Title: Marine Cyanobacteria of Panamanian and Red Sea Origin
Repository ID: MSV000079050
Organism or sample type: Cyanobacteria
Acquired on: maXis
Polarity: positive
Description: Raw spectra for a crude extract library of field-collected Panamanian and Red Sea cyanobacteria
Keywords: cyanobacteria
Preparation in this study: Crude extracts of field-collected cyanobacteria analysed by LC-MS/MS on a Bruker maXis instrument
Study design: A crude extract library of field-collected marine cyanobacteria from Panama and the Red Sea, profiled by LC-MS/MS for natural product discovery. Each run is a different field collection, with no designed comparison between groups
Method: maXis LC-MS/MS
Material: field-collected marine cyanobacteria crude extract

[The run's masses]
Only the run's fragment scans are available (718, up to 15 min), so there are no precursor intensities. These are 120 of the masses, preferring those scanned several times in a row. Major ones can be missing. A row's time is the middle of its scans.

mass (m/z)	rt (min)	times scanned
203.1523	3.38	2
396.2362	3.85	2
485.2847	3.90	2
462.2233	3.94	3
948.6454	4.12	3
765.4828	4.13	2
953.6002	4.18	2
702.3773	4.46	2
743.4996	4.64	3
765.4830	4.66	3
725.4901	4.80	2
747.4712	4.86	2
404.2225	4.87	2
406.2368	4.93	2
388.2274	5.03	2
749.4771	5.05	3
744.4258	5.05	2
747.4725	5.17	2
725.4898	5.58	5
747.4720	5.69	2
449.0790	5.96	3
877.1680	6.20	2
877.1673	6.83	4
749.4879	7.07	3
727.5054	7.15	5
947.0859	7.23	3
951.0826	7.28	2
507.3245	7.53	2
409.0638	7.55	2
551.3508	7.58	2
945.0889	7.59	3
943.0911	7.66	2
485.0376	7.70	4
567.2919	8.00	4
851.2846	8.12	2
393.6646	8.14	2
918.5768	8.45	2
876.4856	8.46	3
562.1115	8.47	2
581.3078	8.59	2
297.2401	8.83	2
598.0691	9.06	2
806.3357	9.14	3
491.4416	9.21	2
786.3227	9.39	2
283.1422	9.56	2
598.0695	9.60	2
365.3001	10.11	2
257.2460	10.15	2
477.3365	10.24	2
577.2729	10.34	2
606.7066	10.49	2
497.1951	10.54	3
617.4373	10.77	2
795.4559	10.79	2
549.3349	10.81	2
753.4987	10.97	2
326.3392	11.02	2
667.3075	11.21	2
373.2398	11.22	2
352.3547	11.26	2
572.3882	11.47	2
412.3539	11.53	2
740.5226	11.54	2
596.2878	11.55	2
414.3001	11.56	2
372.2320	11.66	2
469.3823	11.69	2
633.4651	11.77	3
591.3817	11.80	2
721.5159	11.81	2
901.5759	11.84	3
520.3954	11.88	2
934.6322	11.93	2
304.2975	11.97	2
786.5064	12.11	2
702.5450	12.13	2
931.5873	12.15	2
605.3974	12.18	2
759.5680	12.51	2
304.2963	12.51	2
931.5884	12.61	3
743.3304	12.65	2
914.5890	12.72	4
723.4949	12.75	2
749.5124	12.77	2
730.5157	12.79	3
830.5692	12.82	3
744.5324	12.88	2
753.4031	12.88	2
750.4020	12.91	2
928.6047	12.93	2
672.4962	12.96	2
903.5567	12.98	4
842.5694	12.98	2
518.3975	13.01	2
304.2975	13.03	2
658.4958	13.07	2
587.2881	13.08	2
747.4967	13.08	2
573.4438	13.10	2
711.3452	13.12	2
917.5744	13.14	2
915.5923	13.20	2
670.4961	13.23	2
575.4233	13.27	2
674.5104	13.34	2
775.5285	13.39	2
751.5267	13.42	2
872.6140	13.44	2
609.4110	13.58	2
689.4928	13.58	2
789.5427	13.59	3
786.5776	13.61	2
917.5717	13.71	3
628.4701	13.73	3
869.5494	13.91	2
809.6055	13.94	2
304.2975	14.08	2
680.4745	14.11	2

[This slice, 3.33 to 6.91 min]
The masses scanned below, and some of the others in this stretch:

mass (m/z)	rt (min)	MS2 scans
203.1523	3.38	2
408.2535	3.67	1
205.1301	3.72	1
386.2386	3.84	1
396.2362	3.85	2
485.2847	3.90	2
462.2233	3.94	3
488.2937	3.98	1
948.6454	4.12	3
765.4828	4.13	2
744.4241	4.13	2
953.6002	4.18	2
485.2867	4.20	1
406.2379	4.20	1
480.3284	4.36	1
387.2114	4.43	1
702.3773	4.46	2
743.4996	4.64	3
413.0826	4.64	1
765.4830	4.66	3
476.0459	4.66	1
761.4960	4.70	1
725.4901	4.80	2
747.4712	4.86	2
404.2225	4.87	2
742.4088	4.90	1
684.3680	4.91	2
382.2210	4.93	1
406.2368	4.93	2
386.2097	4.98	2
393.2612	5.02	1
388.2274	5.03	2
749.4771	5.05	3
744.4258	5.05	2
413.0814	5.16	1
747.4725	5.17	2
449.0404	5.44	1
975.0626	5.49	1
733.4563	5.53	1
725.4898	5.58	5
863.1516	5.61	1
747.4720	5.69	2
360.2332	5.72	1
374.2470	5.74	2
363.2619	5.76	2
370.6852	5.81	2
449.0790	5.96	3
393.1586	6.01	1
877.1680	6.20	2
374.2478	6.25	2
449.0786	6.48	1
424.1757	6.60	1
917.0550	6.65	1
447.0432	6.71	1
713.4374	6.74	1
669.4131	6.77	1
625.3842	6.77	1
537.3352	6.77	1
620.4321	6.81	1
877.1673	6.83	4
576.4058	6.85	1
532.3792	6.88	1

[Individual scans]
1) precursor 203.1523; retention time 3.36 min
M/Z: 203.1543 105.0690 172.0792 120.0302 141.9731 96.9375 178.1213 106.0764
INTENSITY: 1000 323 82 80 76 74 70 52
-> Best ion formula, uncertain: C13H19N2+. A better scan would help confirm this.

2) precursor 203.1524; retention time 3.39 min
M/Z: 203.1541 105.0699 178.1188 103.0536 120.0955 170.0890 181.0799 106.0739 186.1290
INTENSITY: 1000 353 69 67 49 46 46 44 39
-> Best ion formula, uncertain: C13H19N2+.
Peak formulas, by exact mass: 203.1541 C13H19N2+ precursor | 186.1290 C13H16N+ | 105.0699 C8H9+ | 103.0536 C8H7+

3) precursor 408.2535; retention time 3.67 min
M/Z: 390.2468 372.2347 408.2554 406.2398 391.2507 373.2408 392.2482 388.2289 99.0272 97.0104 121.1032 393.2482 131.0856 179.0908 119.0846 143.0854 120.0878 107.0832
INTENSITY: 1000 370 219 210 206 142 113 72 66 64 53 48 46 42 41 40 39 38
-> Best ion formula, uncertain: C23H38NO3S+.
Peak formulas, by exact mass: 408.2554 C23H38NO3S+ precursor | 390.2468 C23H36NO2S+ | 372.2347 C23H34NOS+ | 179.0908 C11H15S+ | 131.0856 C10H11+ | 119.0846 C9H11+ | 99.0272 C5H7S+ | 97.0104 C5H5S+

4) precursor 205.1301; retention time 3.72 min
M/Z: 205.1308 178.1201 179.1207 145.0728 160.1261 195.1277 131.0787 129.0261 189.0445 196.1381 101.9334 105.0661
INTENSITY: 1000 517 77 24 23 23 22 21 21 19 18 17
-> Composition C10H18N2NaO+; not identified further.
Peak formulas, by exact mass: 205.1308 C10H18N2NaO+ precursor | 178.1201 C9H17NNaO+ | 145.0728 C7H10N2Na+

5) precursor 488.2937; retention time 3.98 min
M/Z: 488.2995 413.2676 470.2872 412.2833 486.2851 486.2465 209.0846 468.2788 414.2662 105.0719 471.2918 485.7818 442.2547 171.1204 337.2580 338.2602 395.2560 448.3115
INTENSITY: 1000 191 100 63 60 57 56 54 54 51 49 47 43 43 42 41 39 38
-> Tentatively glycocholic acid, CC(CCC(=O)NCC(=O)O)C1CCC2C3C(O)CC4CC(O)CCC4(C)C3CC(O)C12C or a related isomer (C26H43NO6, [M+Na]+). Class: Steroids and steroid derivatives.
Peak formulas, by exact mass: 488.2995 C26H43NNaO6+ precursor | 470.2872 C26H41NNaO5+ | 442.2547 C24H37NNaO5+ | 413.2676 C24H38NaO4+ | 337.2580 C17H37O6+

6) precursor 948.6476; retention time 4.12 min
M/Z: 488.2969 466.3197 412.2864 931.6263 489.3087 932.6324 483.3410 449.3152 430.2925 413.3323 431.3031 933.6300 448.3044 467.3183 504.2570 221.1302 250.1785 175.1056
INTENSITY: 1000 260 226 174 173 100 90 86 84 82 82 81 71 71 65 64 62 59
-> Best ion formula, uncertain: C52H90N3O12+. Another ion of the same compound would help confirm this.
Peak formulas, by exact mass: 931.6263 C52H87N2O12+

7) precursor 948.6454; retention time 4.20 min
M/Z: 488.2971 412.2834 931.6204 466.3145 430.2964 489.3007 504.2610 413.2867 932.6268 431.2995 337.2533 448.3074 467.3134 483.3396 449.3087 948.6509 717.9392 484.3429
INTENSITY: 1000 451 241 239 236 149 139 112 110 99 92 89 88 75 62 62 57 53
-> Tentatively glycocholic acid, CC(CCC(=O)NCC(=O)O)C1CCC2C3C(O)CC4CC(O)CCC4(C)C3CC(O)C12C or a related isomer (C26H43NO6, [2M+NH4]+). Another ion of the same compound would help confirm this.
Peak formulas, by exact mass: 948.6509 C52H90N3O12+ precursor | 932.6268 C51H86N3O12+ | 931.6204 C52H87N2O12+ | 448.3074 C26H42NO5+ | 337.2533 C24H33O+

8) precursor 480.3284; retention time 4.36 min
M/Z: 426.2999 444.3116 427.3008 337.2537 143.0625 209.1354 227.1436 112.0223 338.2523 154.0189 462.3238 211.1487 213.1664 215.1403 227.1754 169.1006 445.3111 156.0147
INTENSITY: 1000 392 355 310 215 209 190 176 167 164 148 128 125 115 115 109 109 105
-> Composition C27H46NO6+; not identified further.
Chance of each structure for C27H45NO6 [M+H]+: Cholylsarcosine, CC(CCC(=O)N(C)CC(=O)O)C1CCC2C3C(O)CC4CC(O)CCC4(C)C3CC(O)C12C (0.15) | CC(CCC(=O)NCCC(=O)O)C1CCC2C3C(O)CC4CC(O)CCC4(C)C3CC(O)C12C (0.05) | Ala-CA, CC(NC(=O)CCC(C)C1CCC2C3C(O)CC4CC(O)CCC4(C)C3CC(O)C12C)C(=O)O (0.03) | other (0.77)
Peak formulas, by exact mass: 462.3238 C27H44NO5+ | 444.3116 C27H42NO4+ | 426.2999 C27H40NO3+ | 338.2523 C16H36NO6+ | 337.2537 C24H33O+ | 227.1436 C16H19O+ | 213.1664 C16H21+ | 211.1487 C16H19+ | 169.1006 C13H13+ | 112.0223 CH6NO5+

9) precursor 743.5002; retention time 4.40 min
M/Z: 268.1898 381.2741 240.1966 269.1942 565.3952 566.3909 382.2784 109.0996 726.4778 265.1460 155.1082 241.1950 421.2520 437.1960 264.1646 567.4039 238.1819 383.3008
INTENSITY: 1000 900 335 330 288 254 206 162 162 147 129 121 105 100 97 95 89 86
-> Best ion formula, uncertain: C40H67N6O7+.
Chance of each structure for C40H66N6O7 [M+H]+: Almiramide A, CC(=O)CCCCC(C)C(=O)N(C)C(C(=O)N(C)C(C(=O)NC(C(=O)N(C)C(C)C(=O)N(C)C(Cc1ccccc1)C(N)=O)C(C)C)C(C)C)C(C)C (0.26) | other (0.74)
Peak formulas, by exact mass: 726.4778 C40H64N5O7+ | 264.1646 C9H22N5O4+ | 241.1950 C18H25+ | 240.1966 C14H26NO2+ | 238.1819 C14H24NO2+ | 155.1082 C9H15O2+ | 109.0996 C8H13+

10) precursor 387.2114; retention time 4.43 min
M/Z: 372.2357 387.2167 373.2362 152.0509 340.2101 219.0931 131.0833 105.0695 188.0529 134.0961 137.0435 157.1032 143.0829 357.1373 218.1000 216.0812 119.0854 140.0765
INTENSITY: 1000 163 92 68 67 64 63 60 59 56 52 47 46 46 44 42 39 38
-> Best ion formula, uncertain: C21H32NaO5+. Another ion of the same compound would help confirm this. Some main peaks are unassigned, so the spectrum may be mixed.

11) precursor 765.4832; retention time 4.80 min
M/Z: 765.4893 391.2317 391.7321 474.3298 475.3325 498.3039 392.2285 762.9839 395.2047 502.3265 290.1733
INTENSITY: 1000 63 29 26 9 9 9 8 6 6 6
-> Best ion formula, uncertain: C40H66N6NaO7+. Another ion of the same compound would help confirm this.

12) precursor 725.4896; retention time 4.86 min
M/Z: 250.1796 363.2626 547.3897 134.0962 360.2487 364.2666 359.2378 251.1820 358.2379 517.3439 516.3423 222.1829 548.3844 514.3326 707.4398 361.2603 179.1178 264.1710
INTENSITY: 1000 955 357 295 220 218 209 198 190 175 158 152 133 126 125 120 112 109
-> Best ion formula, uncertain: C40H65N6O6+.
Chance of each structure for C40H64N6O6 [M+H]+: Almiramide B, C#CCCCCC(C)C(=O)N(C)C(C(=O)N(C)C(C(=O)NC(C(=O)N(C)C(C)C(=O)N(C)C(Cc1ccccc1)C(N)=O)C(C)C)C(C)C)C(C)C (0.34) | other (0.66)
Peak formulas, by exact mass: 514.3326 C29H44N3O5+ | 360.2487 C17H34N3O5+ | 264.1710 C14H22N3O2+ | 250.1796 C15H24NO2+ | 179.1178 C10H15N2O+

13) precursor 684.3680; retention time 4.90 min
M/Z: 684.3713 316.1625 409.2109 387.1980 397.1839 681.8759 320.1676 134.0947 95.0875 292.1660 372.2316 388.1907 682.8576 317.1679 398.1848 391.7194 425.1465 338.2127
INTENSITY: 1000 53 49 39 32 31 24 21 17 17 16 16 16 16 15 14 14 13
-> Best ion formula, uncertain: C37H51N5NaO6+.
Chance of each structure for C37H51N5O6 [M+Na]+: Dragomabin, C#CCCCCC(C)C(=O)N(C)C(Cc1ccccc1)C(=O)NC(C)C(=O)N(C)C(C)C(=O)N(C)C(Cc1ccc(OC)cc1)C(N)=O (0.43) | other (0.57)

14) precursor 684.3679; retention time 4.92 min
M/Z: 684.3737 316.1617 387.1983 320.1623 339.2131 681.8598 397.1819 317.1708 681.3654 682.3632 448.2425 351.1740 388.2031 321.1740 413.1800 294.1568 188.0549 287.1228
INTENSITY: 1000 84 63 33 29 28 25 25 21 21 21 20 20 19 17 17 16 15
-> Tentatively Dragomabin, C#CCCCCC(C)C(=O)N(C)C(Cc1ccccc1)C(=O)NC(C)C(=O)N(C)C(C)C(=O)N(C)C(Cc1ccc(OC)cc1)C(N)=O or a related isomer (C37H51N5O6, [M+Na]+).

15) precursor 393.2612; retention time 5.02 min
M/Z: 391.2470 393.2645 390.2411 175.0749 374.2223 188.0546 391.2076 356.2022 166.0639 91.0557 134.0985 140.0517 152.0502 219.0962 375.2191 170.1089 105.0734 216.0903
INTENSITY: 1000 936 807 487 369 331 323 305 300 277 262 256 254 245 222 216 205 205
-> Best ion formula, uncertain: C21H38NaO5+. This spectrum alone may not be enough to confirm it.

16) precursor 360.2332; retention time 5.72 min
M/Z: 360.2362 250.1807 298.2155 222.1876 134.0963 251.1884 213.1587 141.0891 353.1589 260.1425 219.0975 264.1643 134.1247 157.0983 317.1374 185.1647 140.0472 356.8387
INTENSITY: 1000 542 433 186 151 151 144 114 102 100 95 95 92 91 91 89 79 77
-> Best ion formula, uncertain: C22H34NOS+. A better scan would help confirm this.

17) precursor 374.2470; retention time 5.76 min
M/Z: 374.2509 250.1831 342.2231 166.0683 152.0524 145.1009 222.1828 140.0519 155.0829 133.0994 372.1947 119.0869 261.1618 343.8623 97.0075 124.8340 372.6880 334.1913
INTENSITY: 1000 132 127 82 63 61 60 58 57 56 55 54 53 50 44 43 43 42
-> C23H36NOS+; most likely C23H35NOS as [M+H]+. No structure assigned.
Chance of each structure for C23H35NOS [M+H]+: Curacin A, C=CCC(CCC(C)=CC=CCCC=CC1CSC(C2CC2C)=N1)OC (0.47) | other (0.53)
Peak formulas, by exact mass: 374.2509 C23H36NOS+ precursor | 342.2231 C22H32NS+ | 222.1828 C14H24NO+ | 166.0683 C9H12NS+ | 152.0524 C8H10NS+ | 145.1009 C11H13+ | 140.0519 C7H10NS+ | 133.0994 C10H13+ | 119.0869 C9H11+

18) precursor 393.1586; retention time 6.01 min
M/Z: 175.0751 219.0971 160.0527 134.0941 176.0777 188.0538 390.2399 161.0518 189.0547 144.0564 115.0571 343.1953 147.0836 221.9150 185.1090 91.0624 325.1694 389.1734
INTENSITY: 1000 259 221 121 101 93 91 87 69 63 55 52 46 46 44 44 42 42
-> Best ion formula, uncertain: C23H25N2O2S+.
Peak formulas, by exact mass: 325.1694 C23H21N2+ | 219.0971 C12H15N2S+ | 175.0751 C11H11O2+ | 147.0836 C7H15OS+ | 115.0571 C6H11S+

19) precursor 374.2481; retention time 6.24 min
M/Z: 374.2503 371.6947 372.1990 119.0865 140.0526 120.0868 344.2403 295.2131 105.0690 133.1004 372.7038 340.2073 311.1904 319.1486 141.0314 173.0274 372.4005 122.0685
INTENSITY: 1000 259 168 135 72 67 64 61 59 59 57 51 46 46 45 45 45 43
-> Composition C23H36NOS+; not identified further. A better scan would help confirm this.

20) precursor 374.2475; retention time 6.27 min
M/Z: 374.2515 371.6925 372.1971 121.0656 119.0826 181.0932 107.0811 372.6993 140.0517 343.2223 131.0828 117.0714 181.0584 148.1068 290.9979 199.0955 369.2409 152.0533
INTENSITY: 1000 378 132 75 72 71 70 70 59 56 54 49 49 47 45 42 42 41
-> Best ion formula, uncertain: C23H36NOS+. A better scan would help confirm this.

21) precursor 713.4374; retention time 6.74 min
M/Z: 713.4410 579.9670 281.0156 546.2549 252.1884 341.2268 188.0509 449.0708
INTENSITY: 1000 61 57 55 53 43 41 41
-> Best ion formula, uncertain: C36H66NaO12+. Another ion of the same compound would help confirm this.

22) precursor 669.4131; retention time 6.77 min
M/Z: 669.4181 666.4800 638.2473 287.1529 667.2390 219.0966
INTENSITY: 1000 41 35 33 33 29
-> Best ion formula, uncertain: C34H62NaO11+. Another ion of the same compound would help confirm this.

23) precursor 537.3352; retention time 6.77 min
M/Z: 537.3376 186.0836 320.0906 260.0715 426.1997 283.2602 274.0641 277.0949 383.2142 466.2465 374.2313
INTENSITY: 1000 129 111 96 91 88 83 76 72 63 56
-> Best ion formula, uncertain: C28H50NaO8+. A better scan would help confirm this.

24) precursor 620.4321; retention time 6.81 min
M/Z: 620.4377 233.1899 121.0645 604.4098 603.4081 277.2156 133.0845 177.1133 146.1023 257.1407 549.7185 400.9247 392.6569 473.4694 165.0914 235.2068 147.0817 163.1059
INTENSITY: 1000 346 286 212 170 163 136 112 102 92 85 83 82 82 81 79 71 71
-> Best ion formula, uncertain: C32H62NO10+. A better scan would help confirm this.
Peak formulas, by exact mass: 620.4377 C32H62NO10+ precursor | 604.4098 C31H58NO10+ | 603.4081 C32H59O10+ | 277.2156 C18H29O2+ | 235.2068 C16H27O+ | 233.1899 C16H25O+ | 177.1133 C8H17O4+ | 165.0914 C10H13O2+ | 147.0817 C10H11O+ | 133.0845 C6H13O3+ | 121.0645 C8H9O+

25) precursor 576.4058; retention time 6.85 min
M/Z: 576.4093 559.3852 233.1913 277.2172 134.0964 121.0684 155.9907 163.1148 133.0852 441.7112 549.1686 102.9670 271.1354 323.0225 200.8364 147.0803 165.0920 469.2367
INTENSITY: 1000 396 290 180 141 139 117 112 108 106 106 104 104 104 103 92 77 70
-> Best ion formula, uncertain: C30H58NO9+. A better scan would help confirm this.
Peak formulas, by exact mass: 576.4093 C30H58NO9+ precursor | 559.3852 C30H55O9+ | 277.2172 C18H29O2+ | 233.1913 C16H25O+ | 165.0920 C10H13O2+ | 147.0803 C10H11O+ | 133.0852 C6H13O3+

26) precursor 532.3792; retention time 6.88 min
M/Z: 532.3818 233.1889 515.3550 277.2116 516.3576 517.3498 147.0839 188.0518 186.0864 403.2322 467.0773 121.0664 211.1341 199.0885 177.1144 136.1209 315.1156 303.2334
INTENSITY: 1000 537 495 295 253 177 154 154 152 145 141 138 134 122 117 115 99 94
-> Best ion formula, uncertain: C28H54NO8+. Class: Benzene and substituted derivatives. A better scan would help confirm this.
Peak formulas, by exact mass: 532.3818 C28H54NO8+ precursor | 516.3576 C27H50NO8+ | 515.3550 C28H51O8+ | 403.2322 C20H35O8+ | 233.1889 C16H25O+ | 211.1341 C12H19O3+ | 121.0664 C8H9O+

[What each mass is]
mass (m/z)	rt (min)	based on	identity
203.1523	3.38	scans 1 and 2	tentatively C13H19N2+
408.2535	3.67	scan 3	tentatively C23H38NO3S+
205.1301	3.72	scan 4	C10H18N2NaO+
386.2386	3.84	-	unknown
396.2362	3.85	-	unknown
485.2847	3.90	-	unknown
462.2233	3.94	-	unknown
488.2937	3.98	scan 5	tentatively glycocholic acid or an isomer, C26H43NO6 [M+Na]+
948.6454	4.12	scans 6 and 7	tentatively glycocholic acid or an isomer, C26H43NO6 [2M+NH4]+
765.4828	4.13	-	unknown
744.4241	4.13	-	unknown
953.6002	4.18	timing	probably [2M+Na]+ of the molecule that gives 948.6454 (tentatively glycocholic acid or an isomer)
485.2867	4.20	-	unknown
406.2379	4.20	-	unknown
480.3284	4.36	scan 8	C27H46NO6+
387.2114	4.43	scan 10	tentatively C21H32NaO5+ (the spectrum may be mixed)
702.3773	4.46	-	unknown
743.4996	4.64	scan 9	tentatively C40H67N6O7+
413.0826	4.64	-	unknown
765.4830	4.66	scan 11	tentatively C40H66N6NaO7+
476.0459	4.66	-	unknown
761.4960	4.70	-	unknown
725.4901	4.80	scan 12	tentatively C40H65N6O6+
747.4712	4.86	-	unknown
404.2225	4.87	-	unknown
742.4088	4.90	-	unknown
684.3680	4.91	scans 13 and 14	tentatively Dragomabin or an isomer, C37H51N5O6 [M+Na]+
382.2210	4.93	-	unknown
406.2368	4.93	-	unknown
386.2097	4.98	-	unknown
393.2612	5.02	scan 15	tentatively C21H38NaO5+
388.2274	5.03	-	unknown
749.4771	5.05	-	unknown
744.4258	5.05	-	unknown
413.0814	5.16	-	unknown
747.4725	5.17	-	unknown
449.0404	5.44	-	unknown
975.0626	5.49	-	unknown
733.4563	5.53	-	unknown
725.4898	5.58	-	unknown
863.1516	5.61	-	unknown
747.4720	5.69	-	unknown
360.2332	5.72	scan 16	tentatively C22H34NOS+
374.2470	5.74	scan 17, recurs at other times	probably C23H35NOS [M+H]+ (perhaps background, or a peak's tail)
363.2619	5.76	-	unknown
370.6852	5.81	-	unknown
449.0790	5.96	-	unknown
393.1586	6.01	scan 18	tentatively C23H25N2O2S+
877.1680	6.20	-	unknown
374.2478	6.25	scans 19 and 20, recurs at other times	probably C23H36NOS+ (perhaps background, or a peak's tail)
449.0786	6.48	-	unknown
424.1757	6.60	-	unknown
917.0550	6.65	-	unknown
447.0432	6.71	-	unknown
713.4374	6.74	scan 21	tentatively C36H66NaO12+
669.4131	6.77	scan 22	tentatively C34H62NaO11+
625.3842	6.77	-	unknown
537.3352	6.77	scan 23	tentatively C28H50NaO8+
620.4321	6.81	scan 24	tentatively C32H62NO10+
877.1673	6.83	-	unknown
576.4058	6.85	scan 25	tentatively C30H58NO9+
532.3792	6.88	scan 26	tentatively C28H54NO8+

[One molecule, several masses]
- At 4.12 min, 2 masses probably come from one molecule, tentatively glycocholic acid or an isomer (C26H43NO6): 948.6454 [2M+NH4]+ and 953.6002 [2M+Na]+.